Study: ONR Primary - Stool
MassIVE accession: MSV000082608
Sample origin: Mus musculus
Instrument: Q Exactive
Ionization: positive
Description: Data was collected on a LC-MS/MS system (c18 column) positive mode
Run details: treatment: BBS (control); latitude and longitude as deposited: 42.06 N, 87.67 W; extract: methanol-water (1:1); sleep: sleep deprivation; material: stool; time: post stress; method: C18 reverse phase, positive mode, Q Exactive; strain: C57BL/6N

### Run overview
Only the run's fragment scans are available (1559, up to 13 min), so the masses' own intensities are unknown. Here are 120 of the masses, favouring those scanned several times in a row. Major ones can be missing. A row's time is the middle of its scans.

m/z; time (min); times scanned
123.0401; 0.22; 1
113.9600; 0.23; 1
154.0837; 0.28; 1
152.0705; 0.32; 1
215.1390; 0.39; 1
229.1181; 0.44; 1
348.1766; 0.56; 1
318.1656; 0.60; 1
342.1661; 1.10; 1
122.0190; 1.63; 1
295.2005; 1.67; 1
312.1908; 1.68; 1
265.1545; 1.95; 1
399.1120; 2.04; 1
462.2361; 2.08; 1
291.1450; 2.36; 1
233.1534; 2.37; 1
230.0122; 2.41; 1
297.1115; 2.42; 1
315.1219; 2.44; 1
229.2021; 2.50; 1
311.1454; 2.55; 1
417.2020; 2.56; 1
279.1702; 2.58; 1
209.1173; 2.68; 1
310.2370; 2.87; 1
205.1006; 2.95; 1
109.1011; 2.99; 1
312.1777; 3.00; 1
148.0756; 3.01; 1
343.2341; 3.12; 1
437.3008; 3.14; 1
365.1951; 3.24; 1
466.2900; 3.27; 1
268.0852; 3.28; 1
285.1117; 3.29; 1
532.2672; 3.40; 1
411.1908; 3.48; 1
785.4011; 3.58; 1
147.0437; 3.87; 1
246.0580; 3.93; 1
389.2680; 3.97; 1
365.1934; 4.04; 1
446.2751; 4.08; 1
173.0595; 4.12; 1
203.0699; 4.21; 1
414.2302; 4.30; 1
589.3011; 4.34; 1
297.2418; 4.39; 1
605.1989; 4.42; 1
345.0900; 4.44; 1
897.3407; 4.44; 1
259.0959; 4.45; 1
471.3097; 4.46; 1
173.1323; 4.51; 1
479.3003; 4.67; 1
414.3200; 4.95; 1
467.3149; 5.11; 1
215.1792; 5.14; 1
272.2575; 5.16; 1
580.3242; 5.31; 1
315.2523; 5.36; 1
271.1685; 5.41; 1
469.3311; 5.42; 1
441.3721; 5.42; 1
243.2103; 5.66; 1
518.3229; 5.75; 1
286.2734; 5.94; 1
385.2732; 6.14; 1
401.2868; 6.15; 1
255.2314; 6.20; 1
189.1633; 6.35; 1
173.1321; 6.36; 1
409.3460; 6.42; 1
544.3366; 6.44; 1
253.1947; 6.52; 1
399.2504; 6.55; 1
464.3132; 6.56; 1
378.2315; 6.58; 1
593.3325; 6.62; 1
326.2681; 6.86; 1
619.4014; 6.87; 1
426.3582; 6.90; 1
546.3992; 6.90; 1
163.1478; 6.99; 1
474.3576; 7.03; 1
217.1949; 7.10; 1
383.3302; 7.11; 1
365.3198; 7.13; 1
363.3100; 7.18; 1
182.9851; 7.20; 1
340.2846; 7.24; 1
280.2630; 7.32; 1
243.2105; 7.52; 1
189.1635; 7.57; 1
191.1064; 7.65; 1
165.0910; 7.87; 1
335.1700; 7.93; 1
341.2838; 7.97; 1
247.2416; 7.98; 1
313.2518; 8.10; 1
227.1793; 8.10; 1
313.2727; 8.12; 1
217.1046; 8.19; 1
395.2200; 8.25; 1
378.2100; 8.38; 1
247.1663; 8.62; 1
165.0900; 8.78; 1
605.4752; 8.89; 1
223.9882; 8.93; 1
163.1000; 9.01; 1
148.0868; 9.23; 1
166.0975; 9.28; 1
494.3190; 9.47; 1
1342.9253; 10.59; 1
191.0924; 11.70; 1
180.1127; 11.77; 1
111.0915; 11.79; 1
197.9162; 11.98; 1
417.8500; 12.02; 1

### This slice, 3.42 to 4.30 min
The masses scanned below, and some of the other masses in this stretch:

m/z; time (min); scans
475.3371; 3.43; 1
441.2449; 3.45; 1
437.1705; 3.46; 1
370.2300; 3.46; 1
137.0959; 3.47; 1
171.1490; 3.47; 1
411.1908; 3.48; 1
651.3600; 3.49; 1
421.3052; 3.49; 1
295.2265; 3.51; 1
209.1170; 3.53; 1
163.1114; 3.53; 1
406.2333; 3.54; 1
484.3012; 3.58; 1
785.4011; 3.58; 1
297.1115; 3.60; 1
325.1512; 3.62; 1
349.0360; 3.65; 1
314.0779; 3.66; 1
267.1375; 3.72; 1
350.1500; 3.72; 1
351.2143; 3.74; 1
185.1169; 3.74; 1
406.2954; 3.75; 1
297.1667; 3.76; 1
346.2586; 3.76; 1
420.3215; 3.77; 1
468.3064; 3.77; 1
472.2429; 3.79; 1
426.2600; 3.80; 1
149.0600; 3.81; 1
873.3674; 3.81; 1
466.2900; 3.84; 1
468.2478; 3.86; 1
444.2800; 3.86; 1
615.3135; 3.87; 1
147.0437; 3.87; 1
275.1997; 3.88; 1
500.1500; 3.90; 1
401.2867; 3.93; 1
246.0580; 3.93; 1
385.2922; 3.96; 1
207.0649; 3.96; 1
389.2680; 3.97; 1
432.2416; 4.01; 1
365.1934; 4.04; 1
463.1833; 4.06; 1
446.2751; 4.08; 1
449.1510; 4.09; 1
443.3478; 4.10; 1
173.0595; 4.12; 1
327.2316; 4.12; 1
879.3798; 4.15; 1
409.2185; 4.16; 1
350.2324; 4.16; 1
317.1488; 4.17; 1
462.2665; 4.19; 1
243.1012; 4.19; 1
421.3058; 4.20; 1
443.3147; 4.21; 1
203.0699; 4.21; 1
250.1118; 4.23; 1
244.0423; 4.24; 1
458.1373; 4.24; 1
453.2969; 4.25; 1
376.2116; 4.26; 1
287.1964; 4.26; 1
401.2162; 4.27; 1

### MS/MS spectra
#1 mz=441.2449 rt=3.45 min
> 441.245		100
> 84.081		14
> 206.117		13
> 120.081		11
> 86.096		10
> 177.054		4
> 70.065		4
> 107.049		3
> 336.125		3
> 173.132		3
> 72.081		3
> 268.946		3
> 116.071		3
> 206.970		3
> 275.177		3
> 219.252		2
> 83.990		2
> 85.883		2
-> Fragments with one fitting formula: 173.132 C13H17+, 120.081 C8H10N+, 116.071 C5H10NO2+, 107.049 C7H7O+, 86.096 C5H12N+, 84.081 C5H10N+, 72.081 C4H10N+, 70.065 C4H8N+. Possible markers: 120.081 (phenylalanine immonium), 86.096 (leucine or isoleucine immonium), 84.081 (lysine or pipecolate immonium).

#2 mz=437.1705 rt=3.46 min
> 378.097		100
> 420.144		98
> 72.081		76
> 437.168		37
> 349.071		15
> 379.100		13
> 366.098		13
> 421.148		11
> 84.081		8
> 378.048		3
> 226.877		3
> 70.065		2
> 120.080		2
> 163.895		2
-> Ion formula probably C24H25N2O6+. Confidence 0.82.
Peak formulas, by exact mass: m/z 72.081 C4H10N+ | m/z 84.081 C5H10N+ | m/z 349.071 C20H13O6+ (C4H12N2 lost) | m/z 366.098 C20H16NO6+ (C4H9N lost) | m/z 378.097 C21H16NO6+ (C3H9N lost) | m/z 420.144 C24H22NO6+ (NH3 lost) | m/z 437.168 precursor

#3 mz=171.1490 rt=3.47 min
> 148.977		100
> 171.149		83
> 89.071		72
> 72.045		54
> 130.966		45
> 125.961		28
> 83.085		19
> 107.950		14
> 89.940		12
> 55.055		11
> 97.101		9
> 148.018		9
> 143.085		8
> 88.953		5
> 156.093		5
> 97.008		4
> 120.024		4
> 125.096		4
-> Ion formula probably C9H19N2O+.

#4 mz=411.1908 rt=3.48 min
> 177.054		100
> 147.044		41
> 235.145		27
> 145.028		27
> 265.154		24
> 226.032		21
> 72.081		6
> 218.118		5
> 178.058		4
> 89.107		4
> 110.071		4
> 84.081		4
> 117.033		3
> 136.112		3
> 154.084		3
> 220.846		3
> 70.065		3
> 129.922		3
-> [M+H]+ of C23H26N2O5, probably COc1cc(C=CC(=O)NCCCCNC(=O)C=Cc2ccc(O)cc2)ccc1O. Confidence 0.71. Class: Cinnamic acids and derivatives.
Peak formulas, by exact mass: m/z 72.081 C4H10N+ | m/z 84.081 C5H10N+ | m/z 89.107 C4H13N2+ | m/z 145.028 C9H5O2+ | m/z 147.044 C9H7O2+ coumaroyl acylium | m/z 177.054 C10H9O3+ feruloyl acylium | m/z 218.118 C13H16NO2+ from *CCCCNC(=O)C=Cc1ccc(O)cc1 | m/z 235.145 C13H19N2O2+ from *NCCCCNC(=O)C=Cc1ccc(O)cc1 | m/z 265.154 C14H21N2O3+
Candidates for C23H26N2O5 [M+H]+, with the chance of each: COc1cc(C=CC(=O)NCCCCNC(=O)C=Cc2ccc(O)cc2)ccc1O 0.71 | Coumaroyl feruloylputrescine, COc1cc(C=CC(=O)N(CCCCN)C(=O)C=Cc2ccc(O)cc2)ccc1O 0.04 | not listed 0.25

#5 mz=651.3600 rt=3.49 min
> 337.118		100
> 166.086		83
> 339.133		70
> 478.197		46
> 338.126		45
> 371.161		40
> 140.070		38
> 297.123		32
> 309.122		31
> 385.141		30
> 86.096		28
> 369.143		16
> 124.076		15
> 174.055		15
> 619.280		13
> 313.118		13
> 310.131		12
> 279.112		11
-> C32H51N4O10+; most likely C32H50N4O10 as [M+H]+. No structure assigned. This scan alone may not settle the call. Confidence 0.74.
Peak formulas, by exact mass: m/z 86.096 C5H12N+ | m/z 124.076 C7H10NO+ | m/z 140.070 C7H10NO2+ | m/z 166.086 C9H12NO2+ | m/z 174.055 C10H8NO2+ | m/z 279.112 C17H15N2O2+ | m/z 297.123 C17H17N2O3+ | m/z 309.122 C18H17N2O3+ | m/z 310.131 C18H18N2O3+• | m/z 313.118 C17H17N2O4+ | m/z 337.118 C19H17N2O4+ | m/z 338.126 C19H18N2O4+• | m/z 339.133 C19H19N2O4+ | m/z 371.161 C20H23N2O5+

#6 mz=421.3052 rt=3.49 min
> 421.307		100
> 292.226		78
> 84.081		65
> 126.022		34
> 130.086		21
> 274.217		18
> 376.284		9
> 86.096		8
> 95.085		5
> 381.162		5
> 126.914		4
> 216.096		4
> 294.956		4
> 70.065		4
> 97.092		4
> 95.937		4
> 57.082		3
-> Ion formula probably C24H41N2O4+. Confidence 0.73.
Peak formulas, by exact mass: m/z 70.065 C4H8N+ | m/z 84.081 C5H10N+ | m/z 86.096 C5H12N+ | m/z 95.085 C7H11+ | m/z 130.086 C6H12NO2+ | m/z 274.217 C18H28NO+ | m/z 292.226 C18H30NO2+ | m/z 376.284 C23H38NO3+ (CH3NO lost) | m/z 421.307 precursor

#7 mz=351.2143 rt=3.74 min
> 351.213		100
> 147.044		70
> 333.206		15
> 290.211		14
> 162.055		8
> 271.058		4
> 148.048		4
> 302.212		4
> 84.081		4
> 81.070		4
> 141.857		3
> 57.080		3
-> Fragments with one fitting formula: 84.081 C5H10N+, 81.070 C6H9+.

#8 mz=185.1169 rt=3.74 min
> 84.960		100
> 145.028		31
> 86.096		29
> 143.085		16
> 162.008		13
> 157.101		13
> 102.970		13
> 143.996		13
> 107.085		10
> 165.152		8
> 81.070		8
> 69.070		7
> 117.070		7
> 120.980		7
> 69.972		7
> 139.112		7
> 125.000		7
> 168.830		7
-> Fragments with one fitting formula: 139.112 C9H15O+, 107.085 C8H11+, 81.070 C6H9+, 69.070 C5H9+.

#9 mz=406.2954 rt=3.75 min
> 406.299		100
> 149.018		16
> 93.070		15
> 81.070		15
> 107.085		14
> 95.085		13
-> Ion formula probably C24H40NO4+. Confidence 0.86.
Peak formulas, by exact mass: m/z 81.070 C6H9+ | m/z 93.070 C7H9+ | m/z 95.085 C7H11+ | m/z 107.085 C8H11+ | m/z 406.299 precursor

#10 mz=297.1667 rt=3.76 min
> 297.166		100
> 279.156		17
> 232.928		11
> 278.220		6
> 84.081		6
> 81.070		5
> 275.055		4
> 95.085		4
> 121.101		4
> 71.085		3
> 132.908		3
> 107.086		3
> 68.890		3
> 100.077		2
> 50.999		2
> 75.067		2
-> Precursor loses H2O to 279.156. Fragments with one fitting formula: 121.101 C9H13+, 107.086 C8H11+, 95.085 C7H11+, 84.081 C5H10N+, 81.070 C6H9+, 71.085 C5H11+. Possible markers: 84.081 (lysine or pipecolate immonium).

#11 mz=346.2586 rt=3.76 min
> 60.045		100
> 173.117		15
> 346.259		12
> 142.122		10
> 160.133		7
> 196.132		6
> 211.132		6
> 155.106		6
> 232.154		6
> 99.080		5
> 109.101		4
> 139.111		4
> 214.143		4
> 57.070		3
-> Ion formula probably C18H36NO5+. This scan alone may not settle the call. Confidence 0.70.
Peak formulas, by exact mass: m/z 60.045 C2H6NO+ | m/z 99.080 C6H11O+ | m/z 109.101 C8H13+ | m/z 142.122 C8H16NO+ | m/z 155.106 C9H15O2+ | m/z 160.133 C8H18NO2+ | m/z 173.117 C9H17O3+ | m/z 232.154 C11H22NO4+ | m/z 346.259 precursor

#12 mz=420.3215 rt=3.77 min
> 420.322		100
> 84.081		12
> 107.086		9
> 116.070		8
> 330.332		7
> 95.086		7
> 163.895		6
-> Ion formula probably C24H42N3O3+. This scan alone may not settle the call. Confidence 0.73.
Peak formulas, by exact mass: m/z 84.081 C5H10N+ | m/z 95.086 C7H11+ | m/z 107.086 C8H11+ | m/z 116.070 C5H10NO2+ | m/z 420.322 precursor

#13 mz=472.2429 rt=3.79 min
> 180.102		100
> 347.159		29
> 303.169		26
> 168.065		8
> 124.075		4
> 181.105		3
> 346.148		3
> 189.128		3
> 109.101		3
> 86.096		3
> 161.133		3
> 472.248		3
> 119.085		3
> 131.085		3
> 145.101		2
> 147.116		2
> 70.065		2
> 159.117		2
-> Ion formula probably C25H34N3O6+. Another ion of the same compound would help confirm this. Confidence 0.76.
Peak formulas, by exact mass: m/z 124.075 C7H10NO+ | m/z 168.065 C8H10NO3+ | m/z 180.102 C10H14NO2+ | m/z 303.169 C17H23N2O3+ | m/z 347.159 C18H23N2O5+ | m/z 472.248 precursor

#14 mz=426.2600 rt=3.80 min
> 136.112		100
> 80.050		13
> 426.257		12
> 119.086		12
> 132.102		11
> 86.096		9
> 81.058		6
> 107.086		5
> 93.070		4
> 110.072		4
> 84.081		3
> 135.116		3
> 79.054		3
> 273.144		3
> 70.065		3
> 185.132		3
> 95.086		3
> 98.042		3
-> Fragments with one fitting formula: 136.112 C9H14N+, 132.102 C6H14NO2+, 119.086 C9H11+, 86.096 C5H12N+, 80.050 C5H6N+. Candidate ion formulas, none certain: C21H36N3O6+ 0.13.

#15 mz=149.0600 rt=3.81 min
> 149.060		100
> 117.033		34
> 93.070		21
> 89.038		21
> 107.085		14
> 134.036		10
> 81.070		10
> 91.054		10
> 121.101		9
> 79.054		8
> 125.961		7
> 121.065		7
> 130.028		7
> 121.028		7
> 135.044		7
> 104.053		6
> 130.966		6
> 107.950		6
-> Composition C9H9O2+; not identified further. This scan alone may not settle the call. Confidence 0.91.
Peak formulas, by exact mass: m/z 79.054 C6H7+ (C3H2O2 lost) | m/z 89.038 C7H5+ (C2H4O2 lost) | m/z 91.054 C7H7+ (C2H2O2 lost) | m/z 93.070 C7H9+ (C2O2 lost) | m/z 117.033 C8H5O+ (CH4O lost) | m/z 121.028 C7H5O2+ (C2H4 lost) | m/z 121.065 C8H9O+ (CO lost) | m/z 134.036 C8H6O2+• | m/z 135.044 C8H7O2+ (CH2 lost) | m/z 149.060 precursor

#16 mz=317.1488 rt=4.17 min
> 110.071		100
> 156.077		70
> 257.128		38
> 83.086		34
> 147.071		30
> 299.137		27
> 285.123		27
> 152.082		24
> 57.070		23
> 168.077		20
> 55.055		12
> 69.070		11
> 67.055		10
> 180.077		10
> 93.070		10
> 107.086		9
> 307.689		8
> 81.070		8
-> Composition C17H21N2O4+; not identified further. This scan alone may not settle the call.

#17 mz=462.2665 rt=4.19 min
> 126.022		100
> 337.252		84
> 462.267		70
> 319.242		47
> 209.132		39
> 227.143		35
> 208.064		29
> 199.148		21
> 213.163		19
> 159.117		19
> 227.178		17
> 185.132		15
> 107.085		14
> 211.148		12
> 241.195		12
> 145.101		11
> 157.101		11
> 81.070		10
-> Ion formula probably C26H40NO4S+. Confidence 0.64.
Peak formulas, by exact mass: m/z 81.070 C6H9+ | m/z 107.085 C8H11+ | m/z 126.022 C2H8NO3S+ | m/z 145.101 C11H13+ | m/z 157.101 C12H13+ | m/z 159.117 C12H15+ | m/z 185.132 C14H17+ | m/z 199.148 C15H19+ | m/z 208.064 C7H14NO4S+ | m/z 209.132 C16H17+ | m/z 211.148 C16H19+ | m/z 213.163 C16H21+ | m/z 227.143 C16H19O+ | m/z 227.178 C17H23+ | m/z 241.195 C18H25+ | m/z 319.242 C24H31+ | m/z 337.252 C24H33O+ | m/z 462.267 precursor

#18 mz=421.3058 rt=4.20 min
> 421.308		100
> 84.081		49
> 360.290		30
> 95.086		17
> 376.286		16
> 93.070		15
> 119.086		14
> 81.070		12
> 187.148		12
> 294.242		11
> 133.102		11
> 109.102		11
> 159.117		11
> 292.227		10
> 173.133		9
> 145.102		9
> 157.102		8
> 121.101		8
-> Precursor loses CH3NO to 376.286. Candidate ion formulas, none certain: C24H41N2O4+ 0.59. The first would be C24H40N2O4 as [M+H]+. Assuming C24H41N2O4+: fragment formulas: 376.286 C23H38NO3+, 360.290 C23H38NO2+, 294.242 C18H32NO2+, 292.227 C18H30NO2+, 187.148 C14H19+, 173.133 C13H17+, 159.117 C12H15+, 157.102 C12H13+, 121.101 C9H13+, 119.086 C9H11+, 109.102 C8H13+, 95.086 C7H11+, 93.070 C7H9+, 84.081 C5H10N+, 81.070 C6H9+.

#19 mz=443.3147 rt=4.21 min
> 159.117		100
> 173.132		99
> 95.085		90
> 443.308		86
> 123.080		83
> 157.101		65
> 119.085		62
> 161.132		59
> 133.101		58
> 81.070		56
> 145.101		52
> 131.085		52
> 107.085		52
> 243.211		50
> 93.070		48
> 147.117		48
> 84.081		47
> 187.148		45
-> Fragments with one fitting formula: 173.132 C13H17+, 161.132 C12H17+, 159.117 C12H15+, 157.101 C12H13+, 147.117 C11H15+, 145.101 C11H13+, 133.101 C10H13+, 131.085 C10H11+, 123.080 C8H11O+, 119.085 C9H11+, 107.085 C8H11+, 95.085 C7H11+, 93.070 C7H9+, 84.081 C5H10N+, 81.070 C6H9+. Possible markers: 84.081 (lysine or pipecolate immonium).

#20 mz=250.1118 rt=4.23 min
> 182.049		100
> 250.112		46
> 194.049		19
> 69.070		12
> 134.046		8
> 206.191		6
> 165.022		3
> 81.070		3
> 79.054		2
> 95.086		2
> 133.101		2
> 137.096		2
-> Tentatively N-(3-methylbut-2-enyl)-2-methylsulfanyl-7H-purin-6-amine, CSc1nc(NCC=C(C)C)c2[nH]cnc2n1 (C11H15N5S, [M+H]+). Confidence 0.51.
Peak formulas, by exact mass: m/z 69.070 C5H9+ | m/z 134.046 C5H4N5+ | m/z 182.049 C6H8N5S+ (C5H8 lost) | m/z 194.049 C7H8N5S+ (C4H8 lost) | m/z 250.112 precursor
Candidates for C11H15N5S [M+H]+, with the chance of each: N-(3-methylbut-2-enyl)-2-methylsulfanyl-7H-purin-6-amine, CSc1nc(NCC=C(C)C)c2[nH]cnc2n1 0.51 | not listed 0.49

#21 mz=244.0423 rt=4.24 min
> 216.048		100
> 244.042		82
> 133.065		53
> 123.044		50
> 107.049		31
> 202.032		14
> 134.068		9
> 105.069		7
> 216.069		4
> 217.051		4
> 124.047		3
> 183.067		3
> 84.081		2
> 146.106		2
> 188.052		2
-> Ion formula probably C13H10NO2S+. Confidence 0.78.
Peak formulas, by exact mass: m/z 107.049 C7H7O+ | m/z 123.044 C7H7O2+ | m/z 202.032 C11H8NOS+ (C2H2O lost) | m/z 216.048 C12H10NOS+ (CO lost) | m/z 244.042 precursor

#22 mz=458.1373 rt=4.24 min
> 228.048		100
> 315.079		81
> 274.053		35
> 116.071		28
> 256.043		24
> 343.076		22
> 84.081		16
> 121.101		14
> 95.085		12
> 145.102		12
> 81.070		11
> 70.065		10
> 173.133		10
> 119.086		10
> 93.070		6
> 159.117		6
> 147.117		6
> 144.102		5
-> Ion formula probably C22H24N3O6S+. Confidence 0.65. Class: Carboxylic acids and derivatives.
Peak formulas, by exact mass: m/z 70.065 C4H8N+ | m/z 81.070 C6H9+ | m/z 84.081 C5H10N+ | m/z 93.070 C7H9+ | m/z 95.085 C7H11+ | m/z 116.071 C5H10NO2+ | m/z 119.086 C9H11+ | m/z 121.101 C9H13+ | m/z 144.102 C7H14NO2+ | m/z 147.117 C11H15+ | m/z 159.117 C12H15+ | m/z 173.133 C13H17+ | m/z 228.048 C13H10NOS+ | m/z 256.043 C14H10NO2S+ | m/z 274.053 C14H12NO3S+ | m/z 315.079 C16H15N2O3S+ | m/z 343.076 C17H15N2O4S+
Candidates for C22H23N3O6S [M+H]+, with the chance of each: O=C(NC(CO)C(=O)N1CCCC1C(=O)O)C1CSC(c2ccc3ccccc3c2O)=N1 (in silico) 0.16 | not listed 0.84

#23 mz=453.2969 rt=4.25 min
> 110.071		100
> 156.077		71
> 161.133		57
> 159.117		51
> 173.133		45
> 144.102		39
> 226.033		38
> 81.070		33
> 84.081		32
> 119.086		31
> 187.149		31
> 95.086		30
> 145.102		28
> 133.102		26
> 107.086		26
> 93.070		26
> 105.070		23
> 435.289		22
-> Fragments with one fitting formula: 173.133 C13H17+, 161.133 C12H17+, 159.117 C12H15+, 156.077 C6H10N3O2+, 145.102 C11H13+, 144.102 C7H14NO2+, 133.102 C10H13+, 119.086 C9H11+, 110.071 C5H8N3+, 107.086 C8H11+, 105.070 C8H9+, 95.086 C7H11+, 93.070 C7H9+, 84.081 C5H10N+, 81.070 C6H9+. Possible markers: 110.071 (histidine immonium), 84.081 (lysine or pipecolate immonium). Candidate ion formulas, none certain: C25H37N6O2+ 0.09.

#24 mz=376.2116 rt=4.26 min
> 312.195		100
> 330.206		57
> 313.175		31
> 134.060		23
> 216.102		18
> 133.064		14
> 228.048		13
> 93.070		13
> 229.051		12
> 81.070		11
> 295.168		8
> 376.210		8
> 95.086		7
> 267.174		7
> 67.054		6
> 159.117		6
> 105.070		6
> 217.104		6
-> Ion formula probably C21H30NO5+. Confidence 0.79.
Peak formulas, by exact mass: m/z 67.054 C5H7+ | m/z 81.070 C6H9+ | m/z 93.070 C7H9+ | m/z 95.086 C7H11+ | m/z 105.070 C8H9+ | m/z 133.064 C9H9O+ | m/z 134.060 C8H8NO+ | m/z 159.117 C12H15+ | m/z 216.102 C13H14NO2+ | m/z 267.174 C19H23O+ | m/z 295.168 C20H23O2+ | m/z 312.195 C20H26NO2+ (CH2O2 + H2O lost) | m/z 330.206 C20H28NO3+ (CH2O2 lost) | m/z 376.210 precursor

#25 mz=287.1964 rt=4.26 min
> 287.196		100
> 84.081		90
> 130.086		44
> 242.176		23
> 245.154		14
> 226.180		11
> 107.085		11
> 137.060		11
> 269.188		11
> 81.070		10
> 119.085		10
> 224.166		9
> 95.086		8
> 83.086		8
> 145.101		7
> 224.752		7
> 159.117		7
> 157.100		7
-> C14H27N2O4+; most likely C14H26N2O4 as [M+H]+. No structure assigned. Confidence 0.81. Class: Carboxylic acids and derivatives.
Peak formulas, by exact mass: m/z 81.070 C6H9+ | m/z 83.086 C6H11+ | m/z 84.081 C5H10N+ | m/z 95.086 C7H11+ | m/z 107.085 C8H11+ | m/z 119.085 C9H11+ | m/z 130.086 C6H12NO2+ | m/z 137.060 C8H9O2+ | m/z 145.101 C11H13+ | m/z 157.100 C12H13+ | m/z 159.117 C12H15+ | m/z 226.180 C13H24NO2+ (CH3NO2 lost) | m/z 287.196 precursor

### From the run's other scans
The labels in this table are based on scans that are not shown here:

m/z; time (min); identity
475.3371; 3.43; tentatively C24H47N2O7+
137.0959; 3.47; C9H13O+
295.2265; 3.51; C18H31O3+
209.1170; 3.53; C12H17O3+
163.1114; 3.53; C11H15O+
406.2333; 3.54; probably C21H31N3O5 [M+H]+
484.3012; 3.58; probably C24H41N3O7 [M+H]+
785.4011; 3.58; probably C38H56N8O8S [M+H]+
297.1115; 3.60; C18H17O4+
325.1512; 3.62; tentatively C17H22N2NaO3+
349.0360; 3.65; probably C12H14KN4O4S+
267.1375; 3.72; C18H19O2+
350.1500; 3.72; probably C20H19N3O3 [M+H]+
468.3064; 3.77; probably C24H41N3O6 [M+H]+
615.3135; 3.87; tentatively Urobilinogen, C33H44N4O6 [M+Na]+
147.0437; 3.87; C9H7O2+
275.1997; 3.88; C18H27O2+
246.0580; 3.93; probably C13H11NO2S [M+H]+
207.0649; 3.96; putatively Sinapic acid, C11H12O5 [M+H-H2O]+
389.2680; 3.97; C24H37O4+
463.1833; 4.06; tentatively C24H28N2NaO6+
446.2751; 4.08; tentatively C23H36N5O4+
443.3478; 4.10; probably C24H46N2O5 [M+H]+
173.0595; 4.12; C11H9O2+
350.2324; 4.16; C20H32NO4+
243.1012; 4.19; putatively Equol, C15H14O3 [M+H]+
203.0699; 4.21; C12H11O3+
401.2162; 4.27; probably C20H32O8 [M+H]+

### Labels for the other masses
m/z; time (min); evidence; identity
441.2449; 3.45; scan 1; no label
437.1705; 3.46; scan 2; tentatively C24H25N2O6+
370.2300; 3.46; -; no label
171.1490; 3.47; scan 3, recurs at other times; tentatively C9H19N2O+ (perhaps background, or a peak's tail)
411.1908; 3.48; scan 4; likely COc1cc(C=CC(=O)NCCCCNC(=O)C=Cc2ccc(O)cc2)ccc1O, C23H26N2O5 [M+H]+
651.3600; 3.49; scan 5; probably C32H50N4O10 [M+H]+
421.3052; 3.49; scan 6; tentatively C24H41N2O4+
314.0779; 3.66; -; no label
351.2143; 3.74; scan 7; no label
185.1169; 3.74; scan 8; no label
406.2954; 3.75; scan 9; tentatively C24H40NO4+
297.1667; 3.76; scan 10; no label
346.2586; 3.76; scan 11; tentatively C18H36NO5+
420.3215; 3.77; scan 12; tentatively C24H42N3O3+
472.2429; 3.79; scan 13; tentatively C25H34N3O6+
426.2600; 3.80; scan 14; no label
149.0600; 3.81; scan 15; probably C9H9O2+
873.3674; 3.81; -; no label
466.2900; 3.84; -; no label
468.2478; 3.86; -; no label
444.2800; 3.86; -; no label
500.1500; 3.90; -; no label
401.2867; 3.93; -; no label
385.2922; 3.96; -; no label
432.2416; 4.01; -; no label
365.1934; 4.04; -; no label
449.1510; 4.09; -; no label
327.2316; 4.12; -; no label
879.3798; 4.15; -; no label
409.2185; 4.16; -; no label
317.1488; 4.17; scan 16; probably C17H21N2O4+
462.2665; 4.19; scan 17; tentatively C26H40NO4S+
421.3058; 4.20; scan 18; no label
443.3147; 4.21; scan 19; no label
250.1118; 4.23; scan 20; tentatively N-(3-methylbut-2-enyl)-2-methylsulfanyl-7H-purin-6-amine, C11H15N5S [M+H]+
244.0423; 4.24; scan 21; tentatively C13H10NO2S+
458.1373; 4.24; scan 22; tentatively C22H24N3O6S+
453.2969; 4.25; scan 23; no label
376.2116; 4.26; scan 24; tentatively C21H30NO5+
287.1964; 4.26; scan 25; probably C14H26N2O4 [M+H]+